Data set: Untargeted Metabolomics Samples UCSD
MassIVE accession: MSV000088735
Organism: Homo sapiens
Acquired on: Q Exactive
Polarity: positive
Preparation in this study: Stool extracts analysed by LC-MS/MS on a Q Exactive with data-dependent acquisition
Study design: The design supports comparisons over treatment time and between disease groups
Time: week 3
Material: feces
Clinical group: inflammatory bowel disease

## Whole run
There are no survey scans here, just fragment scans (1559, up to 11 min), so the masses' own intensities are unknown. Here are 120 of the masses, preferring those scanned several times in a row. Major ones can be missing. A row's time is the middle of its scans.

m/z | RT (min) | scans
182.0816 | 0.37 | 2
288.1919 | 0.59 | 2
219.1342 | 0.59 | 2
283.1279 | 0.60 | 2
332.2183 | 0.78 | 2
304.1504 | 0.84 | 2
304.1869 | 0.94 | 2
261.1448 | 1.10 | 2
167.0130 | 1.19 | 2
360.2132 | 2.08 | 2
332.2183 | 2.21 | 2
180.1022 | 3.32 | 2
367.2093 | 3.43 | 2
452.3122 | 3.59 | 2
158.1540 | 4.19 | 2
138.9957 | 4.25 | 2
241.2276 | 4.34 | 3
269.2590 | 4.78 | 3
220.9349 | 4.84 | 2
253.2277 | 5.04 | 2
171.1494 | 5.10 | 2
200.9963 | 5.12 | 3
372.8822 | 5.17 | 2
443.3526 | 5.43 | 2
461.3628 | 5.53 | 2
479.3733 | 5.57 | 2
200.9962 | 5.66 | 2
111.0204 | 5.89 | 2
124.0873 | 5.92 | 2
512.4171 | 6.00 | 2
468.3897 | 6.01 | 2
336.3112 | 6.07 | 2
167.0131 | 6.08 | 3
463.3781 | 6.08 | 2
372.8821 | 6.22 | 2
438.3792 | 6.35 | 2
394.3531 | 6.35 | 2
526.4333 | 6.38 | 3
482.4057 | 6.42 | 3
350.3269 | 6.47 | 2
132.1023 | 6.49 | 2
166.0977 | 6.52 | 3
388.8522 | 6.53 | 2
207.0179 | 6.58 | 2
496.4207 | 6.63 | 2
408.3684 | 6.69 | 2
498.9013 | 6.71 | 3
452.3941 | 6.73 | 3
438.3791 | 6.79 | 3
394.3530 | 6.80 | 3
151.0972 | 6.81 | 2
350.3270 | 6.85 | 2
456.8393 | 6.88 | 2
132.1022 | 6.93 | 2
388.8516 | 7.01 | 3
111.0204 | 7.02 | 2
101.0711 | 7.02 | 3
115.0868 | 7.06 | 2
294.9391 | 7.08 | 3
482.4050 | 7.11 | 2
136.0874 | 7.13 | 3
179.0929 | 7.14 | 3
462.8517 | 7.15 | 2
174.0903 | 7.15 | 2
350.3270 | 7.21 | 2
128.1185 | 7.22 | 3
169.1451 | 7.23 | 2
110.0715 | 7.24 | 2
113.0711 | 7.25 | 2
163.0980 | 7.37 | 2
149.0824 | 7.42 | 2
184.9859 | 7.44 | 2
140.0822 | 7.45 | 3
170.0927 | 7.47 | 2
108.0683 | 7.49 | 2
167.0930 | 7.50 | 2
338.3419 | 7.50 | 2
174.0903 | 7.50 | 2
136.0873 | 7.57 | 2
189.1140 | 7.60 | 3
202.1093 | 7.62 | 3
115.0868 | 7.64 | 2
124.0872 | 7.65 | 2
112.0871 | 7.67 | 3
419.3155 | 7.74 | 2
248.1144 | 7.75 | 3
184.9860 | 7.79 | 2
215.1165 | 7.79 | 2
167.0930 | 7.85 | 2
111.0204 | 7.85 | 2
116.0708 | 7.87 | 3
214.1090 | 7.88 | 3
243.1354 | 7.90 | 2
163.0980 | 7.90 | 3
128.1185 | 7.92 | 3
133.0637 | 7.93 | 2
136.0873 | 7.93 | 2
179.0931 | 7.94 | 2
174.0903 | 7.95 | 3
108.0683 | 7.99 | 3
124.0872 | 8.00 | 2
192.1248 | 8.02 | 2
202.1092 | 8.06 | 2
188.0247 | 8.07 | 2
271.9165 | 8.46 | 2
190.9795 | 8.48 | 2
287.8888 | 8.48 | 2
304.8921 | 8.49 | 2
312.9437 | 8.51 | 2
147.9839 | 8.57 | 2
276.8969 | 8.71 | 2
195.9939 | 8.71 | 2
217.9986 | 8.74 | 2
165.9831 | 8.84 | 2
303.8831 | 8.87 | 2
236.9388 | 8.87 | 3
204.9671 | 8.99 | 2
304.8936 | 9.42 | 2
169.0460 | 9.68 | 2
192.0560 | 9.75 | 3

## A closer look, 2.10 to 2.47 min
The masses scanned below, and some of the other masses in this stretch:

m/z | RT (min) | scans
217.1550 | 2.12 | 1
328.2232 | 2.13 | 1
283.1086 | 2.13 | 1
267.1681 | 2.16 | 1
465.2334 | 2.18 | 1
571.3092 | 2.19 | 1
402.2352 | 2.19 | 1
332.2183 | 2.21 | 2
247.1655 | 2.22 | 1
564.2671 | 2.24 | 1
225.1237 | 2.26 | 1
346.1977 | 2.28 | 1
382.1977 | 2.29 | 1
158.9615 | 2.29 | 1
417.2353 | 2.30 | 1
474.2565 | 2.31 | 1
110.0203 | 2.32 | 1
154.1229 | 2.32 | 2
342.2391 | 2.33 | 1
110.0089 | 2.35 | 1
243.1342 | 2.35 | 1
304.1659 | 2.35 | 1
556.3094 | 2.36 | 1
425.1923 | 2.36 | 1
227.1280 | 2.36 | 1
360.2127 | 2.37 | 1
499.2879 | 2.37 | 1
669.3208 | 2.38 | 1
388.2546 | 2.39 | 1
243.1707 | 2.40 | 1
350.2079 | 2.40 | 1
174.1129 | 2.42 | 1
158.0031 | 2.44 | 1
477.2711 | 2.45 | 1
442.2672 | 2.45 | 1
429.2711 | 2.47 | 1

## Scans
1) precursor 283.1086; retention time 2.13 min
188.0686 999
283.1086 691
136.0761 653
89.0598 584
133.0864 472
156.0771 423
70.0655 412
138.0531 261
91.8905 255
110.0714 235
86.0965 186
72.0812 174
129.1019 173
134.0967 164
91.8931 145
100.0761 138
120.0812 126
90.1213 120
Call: Low-mass fragments fit 136.0761 C8H10NO+, 134.0967 C9H12N+, 120.0812 C8H10N+, 110.0714 C5H8N3+, 100.0761 C5H10NO+, 89.0598 C4H9O2+, 86.0965 C5H12N+, 72.0812 C4H10N+, 70.0655 C4H8N+. Commonly read as 136.0761 (tyrosine immonium), 110.0714 (histidine immonium), 89.0598 (polyethylene glycol unit), though other structures fit. No confident formula. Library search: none.

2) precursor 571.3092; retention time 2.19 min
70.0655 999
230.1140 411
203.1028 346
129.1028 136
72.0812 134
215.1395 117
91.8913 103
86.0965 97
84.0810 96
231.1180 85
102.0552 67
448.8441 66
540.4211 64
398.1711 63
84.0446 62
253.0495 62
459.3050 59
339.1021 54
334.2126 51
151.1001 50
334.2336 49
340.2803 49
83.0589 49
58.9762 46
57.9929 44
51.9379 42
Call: Low-mass fragments fit 129.1028 C6H13N2O+, 102.0552 C4H8NO2+, 86.0965 C5H12N+, 84.0810 C5H10N+, 84.0446 C4H6NO+, 72.0812 C4H10N+, 70.0655 C4H8N+. Commonly read as 70.0655 (proline immonium), though other structures fit. Tentative formulas, best first: C25H43N6O9+ 0.22. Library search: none.

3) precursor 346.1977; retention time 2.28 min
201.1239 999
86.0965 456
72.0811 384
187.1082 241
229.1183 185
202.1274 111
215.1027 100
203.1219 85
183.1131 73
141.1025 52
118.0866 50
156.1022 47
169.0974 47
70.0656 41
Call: [M+H]+ of C15H27N3O6; a weak lead is Asp-Leu-Val, CC(C)CC(NC(=O)C(N)CC(=O)O)C(=O)NC(C(=O)O)C(C)C or something close to it. (p = 0.52).
Candidates for C15H27N3O6 [M+H]+, with the chance of each: 0.08 Asp-Leu-Val, CC(C)CC(NC(=O)C(N)CC(=O)O)C(=O)NC(C(=O)O)C(C)C; 0.07 Asp-Ile-Val, CCC(C)C(NC(=O)C(N)CC(=O)O)C(=O)NC(C(=O)O)C(C)C; 0.85 none of these
Fragment ions: 70.0656 C4H8N+; 72.0811 C4H10N+; 86.0965 C5H12N+; 118.0866 C5H12NO2+; 141.1025 C7H13N2O+; 156.1022 C8H14NO2+; 169.0974 C8H13N2O2+; 183.1131 C9H15N2O2+; 187.1082 C8H15N2O3+; 201.1239 C9H17N2O3+; 215.1027 C9H15N2O4+; 229.1183 C10H17N2O4+

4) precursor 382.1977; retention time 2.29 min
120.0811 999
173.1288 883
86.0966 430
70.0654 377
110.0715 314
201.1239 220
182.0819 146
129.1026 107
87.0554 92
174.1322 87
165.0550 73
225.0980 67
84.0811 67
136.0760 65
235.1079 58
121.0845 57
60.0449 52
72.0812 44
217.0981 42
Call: C18H28N3O6+; most likely C18H27N3O6 as [M+H]+. No structure assigned. (p = 0.96).
Fragment ions: 60.0449 C2H6NO+; 70.0654 C4H8N+; 72.0812 C4H10N+; 84.0811 C5H10N+; 86.0966 C5H12N+; 87.0554 C3H7N2O+; 110.0715 C5H8N3+; 120.0811 C8H10N+; 129.1026 C6H13N2O+; 136.0760 C8H10NO+; 165.0550 C9H9O3+; 173.1288 C8H17N2O2+; 182.0819 C9H12NO3+; 201.1239 C9H17N2O3+; 217.0981 C12H13N2O2+; 235.1079 C12H15N2O3+

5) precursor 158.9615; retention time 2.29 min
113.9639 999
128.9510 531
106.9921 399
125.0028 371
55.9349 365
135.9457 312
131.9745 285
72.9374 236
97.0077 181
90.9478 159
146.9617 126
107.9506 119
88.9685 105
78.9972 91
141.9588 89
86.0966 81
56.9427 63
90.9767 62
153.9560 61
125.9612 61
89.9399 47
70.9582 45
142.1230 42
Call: Likely salt cluster ion. (p = 0.80)

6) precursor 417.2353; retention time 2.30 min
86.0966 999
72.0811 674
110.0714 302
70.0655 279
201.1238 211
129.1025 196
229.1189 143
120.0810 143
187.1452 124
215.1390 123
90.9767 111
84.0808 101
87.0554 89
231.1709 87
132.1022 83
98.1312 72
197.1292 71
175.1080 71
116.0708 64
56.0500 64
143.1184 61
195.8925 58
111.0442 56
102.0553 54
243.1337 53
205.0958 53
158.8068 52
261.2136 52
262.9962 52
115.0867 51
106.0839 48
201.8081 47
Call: Best ion formula, uncertain: C18H33N4O7+. (p = 0.66).
Fragment ions: 56.0500 C3H6N+; 70.0655 C4H8N+; 72.0811 C4H10N+; 84.0808 C5H10N+; 86.0966 C5H12N+; 87.0554 C3H7N2O+; 102.0553 C4H8NO2+; 110.0714 C5H8N3+; 111.0442 C6H7O2+; 115.0867 C5H11N2O+; 116.0708 C5H10NO2+; 120.0810 C8H10N+; 129.1025 C6H13N2O+; 132.1022 C6H14NO2+; 143.1184 C7H15N2O+; 175.1080 C7H15N2O3+; 187.1452 C9H19N2O2+; 197.1292 C10H17N2O2+; 201.1238 C9H17N2O3+; 215.1390 C10H19N2O3+; 229.1189 C10H17N2O4+; 231.1709 C11H23N2O3+; 243.1337 C11H19N2O4+

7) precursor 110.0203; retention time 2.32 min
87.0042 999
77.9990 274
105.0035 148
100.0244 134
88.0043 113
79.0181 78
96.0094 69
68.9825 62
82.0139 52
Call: Likely inorganic or metal-containing ion. (p = 0.65)

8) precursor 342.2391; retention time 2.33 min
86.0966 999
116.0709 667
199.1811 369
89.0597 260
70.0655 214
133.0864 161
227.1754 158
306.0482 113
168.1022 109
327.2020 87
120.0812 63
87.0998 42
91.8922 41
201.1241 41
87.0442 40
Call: C17H32N3O4+; most likely C17H31N3O4 as [M+H]+. No structure assigned. (p = 0.99).
Candidates for C17H31N3O4 [M+H]+, with the chance of each: 0.06 Ile-Ile-Pro, CCC(C)C(N)C(=O)NC(C(=O)N1CCCC1C(=O)O)C(C)CC; 0.03 Ile-Leu-Pro, CCC(C)C(N)C(=O)NC(CC(C)C)C(=O)N1CCCC1C(=O)O; 0.03 Leu-Ile-Pro, CCC(C)C(NC(=O)C(N)CC(C)C)C(=O)N1CCCC1C(=O)O; 0.88 none of these
Fragment ions: 70.0655 C4H8N+; 86.0966 C5H12N+; 87.0442 C4H7O2+; 116.0709 C5H10NO2+; 120.0812 C8H10N+; 168.1022 C9H14NO2+; 199.1811 C11H23N2O+; 201.1241 C9H17N2O3+; 227.1754 C12H23N2O2+

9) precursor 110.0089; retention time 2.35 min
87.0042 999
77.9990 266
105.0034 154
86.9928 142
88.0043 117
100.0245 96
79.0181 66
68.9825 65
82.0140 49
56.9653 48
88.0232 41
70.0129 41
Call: Reads as magnesium adduct ion (MgC3H4NO2+). (p = 0.94)

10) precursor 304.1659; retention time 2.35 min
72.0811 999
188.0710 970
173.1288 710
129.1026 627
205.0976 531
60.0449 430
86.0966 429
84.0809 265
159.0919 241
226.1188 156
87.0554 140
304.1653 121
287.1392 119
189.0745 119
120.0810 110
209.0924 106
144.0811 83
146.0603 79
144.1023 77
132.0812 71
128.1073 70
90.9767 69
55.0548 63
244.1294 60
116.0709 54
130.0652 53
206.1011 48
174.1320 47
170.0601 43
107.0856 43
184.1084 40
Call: Level 3: C16H21N3O3 | [M+H]+ | Val-trp or isomer | CC(C)C(N)C(=O)NC(Cc1c[nH]c2ccccc12)C(=O)O.
Fragment ions: 55.0548 C4H7+; 60.0449 C2H6NO+; 72.0811 C4H10N+; 84.0809 C5H10N+; 86.0966 C5H12N+; 116.0709 C5H10NO2+; 120.0810 C8H10N+; 129.1026 C6H13N2O+; 130.0652 C9H8N+; 132.0812 C9H10N+; 144.0811 C10H10N+; 144.1023 C7H14NO2+; 146.0603 C9H8NO+; 159.0919 C10H11N2+; 170.0601 C11H8NO+; 173.1288 C8H17N2O2+; 188.0710 C11H10NO2+; 205.0976 C11H13N2O2+ loss of C5H9NO; 287.1392 C16H19N2O3+ loss of NH3; 304.1653 C16H22N3O3+ (precursor)

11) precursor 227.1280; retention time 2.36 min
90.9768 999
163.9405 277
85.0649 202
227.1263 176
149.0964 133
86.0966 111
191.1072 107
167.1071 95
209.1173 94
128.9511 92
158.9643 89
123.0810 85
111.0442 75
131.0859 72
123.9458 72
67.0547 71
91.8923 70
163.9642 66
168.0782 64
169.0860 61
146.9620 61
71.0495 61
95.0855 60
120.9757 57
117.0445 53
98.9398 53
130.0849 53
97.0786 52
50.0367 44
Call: Precursor loses 2 H2O to 191.1072. Low-mass fragments fit 167.1071 C10H15O2+, 149.0964 C10H13O+, 123.0810 C8H11O+, 117.0445 C7H5N2+, 111.0442 C6H7O2+, 95.0855 C7H11+, 86.0966 C5H12N+, 85.0649 C5H9O+, 71.0495 C4H7O+, 67.0547 C5H7+. No confident formula. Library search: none.

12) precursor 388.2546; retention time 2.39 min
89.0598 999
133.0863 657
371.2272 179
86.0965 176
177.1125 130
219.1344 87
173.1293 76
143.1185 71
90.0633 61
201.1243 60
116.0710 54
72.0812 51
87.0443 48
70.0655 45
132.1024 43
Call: [M+NH4]+ of C16H34O9, probably Octaethylene glycol, OCCOCCOCCOCCOCCOCCOCCOCCO. (p = 0.87).
Candidates for C16H34O9 [M+NH4]+, with the chance of each: 0.87 Octaethylene glycol, OCCOCCOCCOCCOCCOCCOCCOCCO; 0.13 none of these
Fragment ions: 87.0443 C4H7O2+; 89.0598 C4H9O2+; 133.0863 C6H13O3+; 177.1125 C8H17O4+; 371.2272 C16H35O9+ loss of NH3

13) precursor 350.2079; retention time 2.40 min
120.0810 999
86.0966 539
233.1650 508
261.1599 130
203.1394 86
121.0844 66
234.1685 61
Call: [M+H]+ of C18H27N3O4; a weak lead is Phe-Ile-Ala, CCC(C)C(NC(=O)C(N)Cc1ccccc1)C(=O)NC(C)C(=O)O or something close to it. (p = 0.52).
Candidates for C18H27N3O4 [M+H]+, with the chance of each: 0.07 Phe-Ile-Ala, CCC(C)C(NC(=O)C(N)Cc1ccccc1)C(=O)NC(C)C(=O)O; 0.06 Leu-Phe-Ala, CC(C)CC(N)C(=O)NC(Cc1ccccc1)C(=O)NC(C)C(=O)O; 0.04 Ile-Phe-Ala, CCC(C)C(N)C(=O)NC(Cc1ccccc1)C(=O)NC(C)C(=O)O; 0.03 Phe-Ala-Ile, CCC(C)C(NC(=O)C(C)NC(=O)C(N)Cc1ccccc1)C(=O)O; 0.80 none of these
Fragment ions: 86.0966 C5H12N+; 120.0810 C8H10N+; 203.1394 C9H19N2O3+; 233.1650 C14H21N2O+; 261.1599 C15H21N2O2+ loss of C3H7NO2

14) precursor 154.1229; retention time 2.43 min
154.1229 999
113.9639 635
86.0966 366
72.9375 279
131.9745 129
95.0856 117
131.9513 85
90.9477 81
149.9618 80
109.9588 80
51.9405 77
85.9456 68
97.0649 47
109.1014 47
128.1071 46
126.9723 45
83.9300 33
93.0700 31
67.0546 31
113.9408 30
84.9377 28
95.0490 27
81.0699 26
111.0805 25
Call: Likely inorganic or metal-containing ion. (p = 0.80)

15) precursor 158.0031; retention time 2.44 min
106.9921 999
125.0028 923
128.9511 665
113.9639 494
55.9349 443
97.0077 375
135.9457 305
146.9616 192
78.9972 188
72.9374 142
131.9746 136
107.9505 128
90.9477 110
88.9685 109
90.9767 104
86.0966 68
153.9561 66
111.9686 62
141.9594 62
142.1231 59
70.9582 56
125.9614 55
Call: Reads as iron adduct ion (FeC5H10O2+). This scan alone may not settle the call. (p = 0.95)

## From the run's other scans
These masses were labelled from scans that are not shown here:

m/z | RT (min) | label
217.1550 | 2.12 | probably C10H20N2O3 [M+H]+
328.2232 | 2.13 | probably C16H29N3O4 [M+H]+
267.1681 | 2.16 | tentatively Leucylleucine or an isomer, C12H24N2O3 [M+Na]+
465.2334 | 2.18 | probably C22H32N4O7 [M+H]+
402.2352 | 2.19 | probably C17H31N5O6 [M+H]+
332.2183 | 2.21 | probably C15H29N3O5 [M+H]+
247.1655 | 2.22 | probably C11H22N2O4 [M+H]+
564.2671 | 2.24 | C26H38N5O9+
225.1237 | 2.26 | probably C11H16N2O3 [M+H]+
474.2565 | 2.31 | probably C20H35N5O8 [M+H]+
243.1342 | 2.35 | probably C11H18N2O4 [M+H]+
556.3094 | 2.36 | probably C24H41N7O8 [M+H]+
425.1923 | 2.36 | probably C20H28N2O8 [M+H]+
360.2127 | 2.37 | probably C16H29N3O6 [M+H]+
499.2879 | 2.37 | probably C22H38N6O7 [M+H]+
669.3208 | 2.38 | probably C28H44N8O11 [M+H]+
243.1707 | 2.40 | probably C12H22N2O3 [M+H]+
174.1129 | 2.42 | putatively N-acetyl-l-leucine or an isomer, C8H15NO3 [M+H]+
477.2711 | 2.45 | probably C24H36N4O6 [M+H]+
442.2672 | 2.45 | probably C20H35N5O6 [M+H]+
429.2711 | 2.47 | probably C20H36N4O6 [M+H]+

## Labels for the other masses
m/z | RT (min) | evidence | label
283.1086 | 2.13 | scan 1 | unassigned
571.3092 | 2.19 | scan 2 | unassigned
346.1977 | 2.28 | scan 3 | tentatively Asp-Leu-Val or an isomer, C15H27N3O6 [M+H]+
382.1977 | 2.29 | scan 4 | probably C18H27N3O6 [M+H]+
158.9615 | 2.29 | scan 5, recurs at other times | probably a salt cluster ion (perhaps background, or a peak's tail)
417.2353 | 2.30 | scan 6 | tentatively C18H33N4O7+
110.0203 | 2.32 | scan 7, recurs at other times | probably an inorganic or metal-containing ion (perhaps background, or a peak's tail)
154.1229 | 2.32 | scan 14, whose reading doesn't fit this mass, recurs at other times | unassigned (perhaps background, or a peak's tail)
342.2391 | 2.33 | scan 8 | probably C17H31N3O4 [M+H]+
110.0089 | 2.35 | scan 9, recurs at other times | probably a magnesium adduct ion (perhaps background, or a peak's tail)
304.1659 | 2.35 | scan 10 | tentatively Val-trp or an isomer, C16H21N3O3 [M+H]+
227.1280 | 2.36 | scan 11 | unassigned
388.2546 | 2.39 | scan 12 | likely Octaethylene glycol, C16H34O9 [M+NH4]+, usually a lab contaminant
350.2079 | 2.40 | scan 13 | tentatively Phe-Ile-Ala or an isomer, C18H27N3O4 [M+H]+
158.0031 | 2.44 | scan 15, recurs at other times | probably an iron adduct ion (perhaps background, or a peak's tail)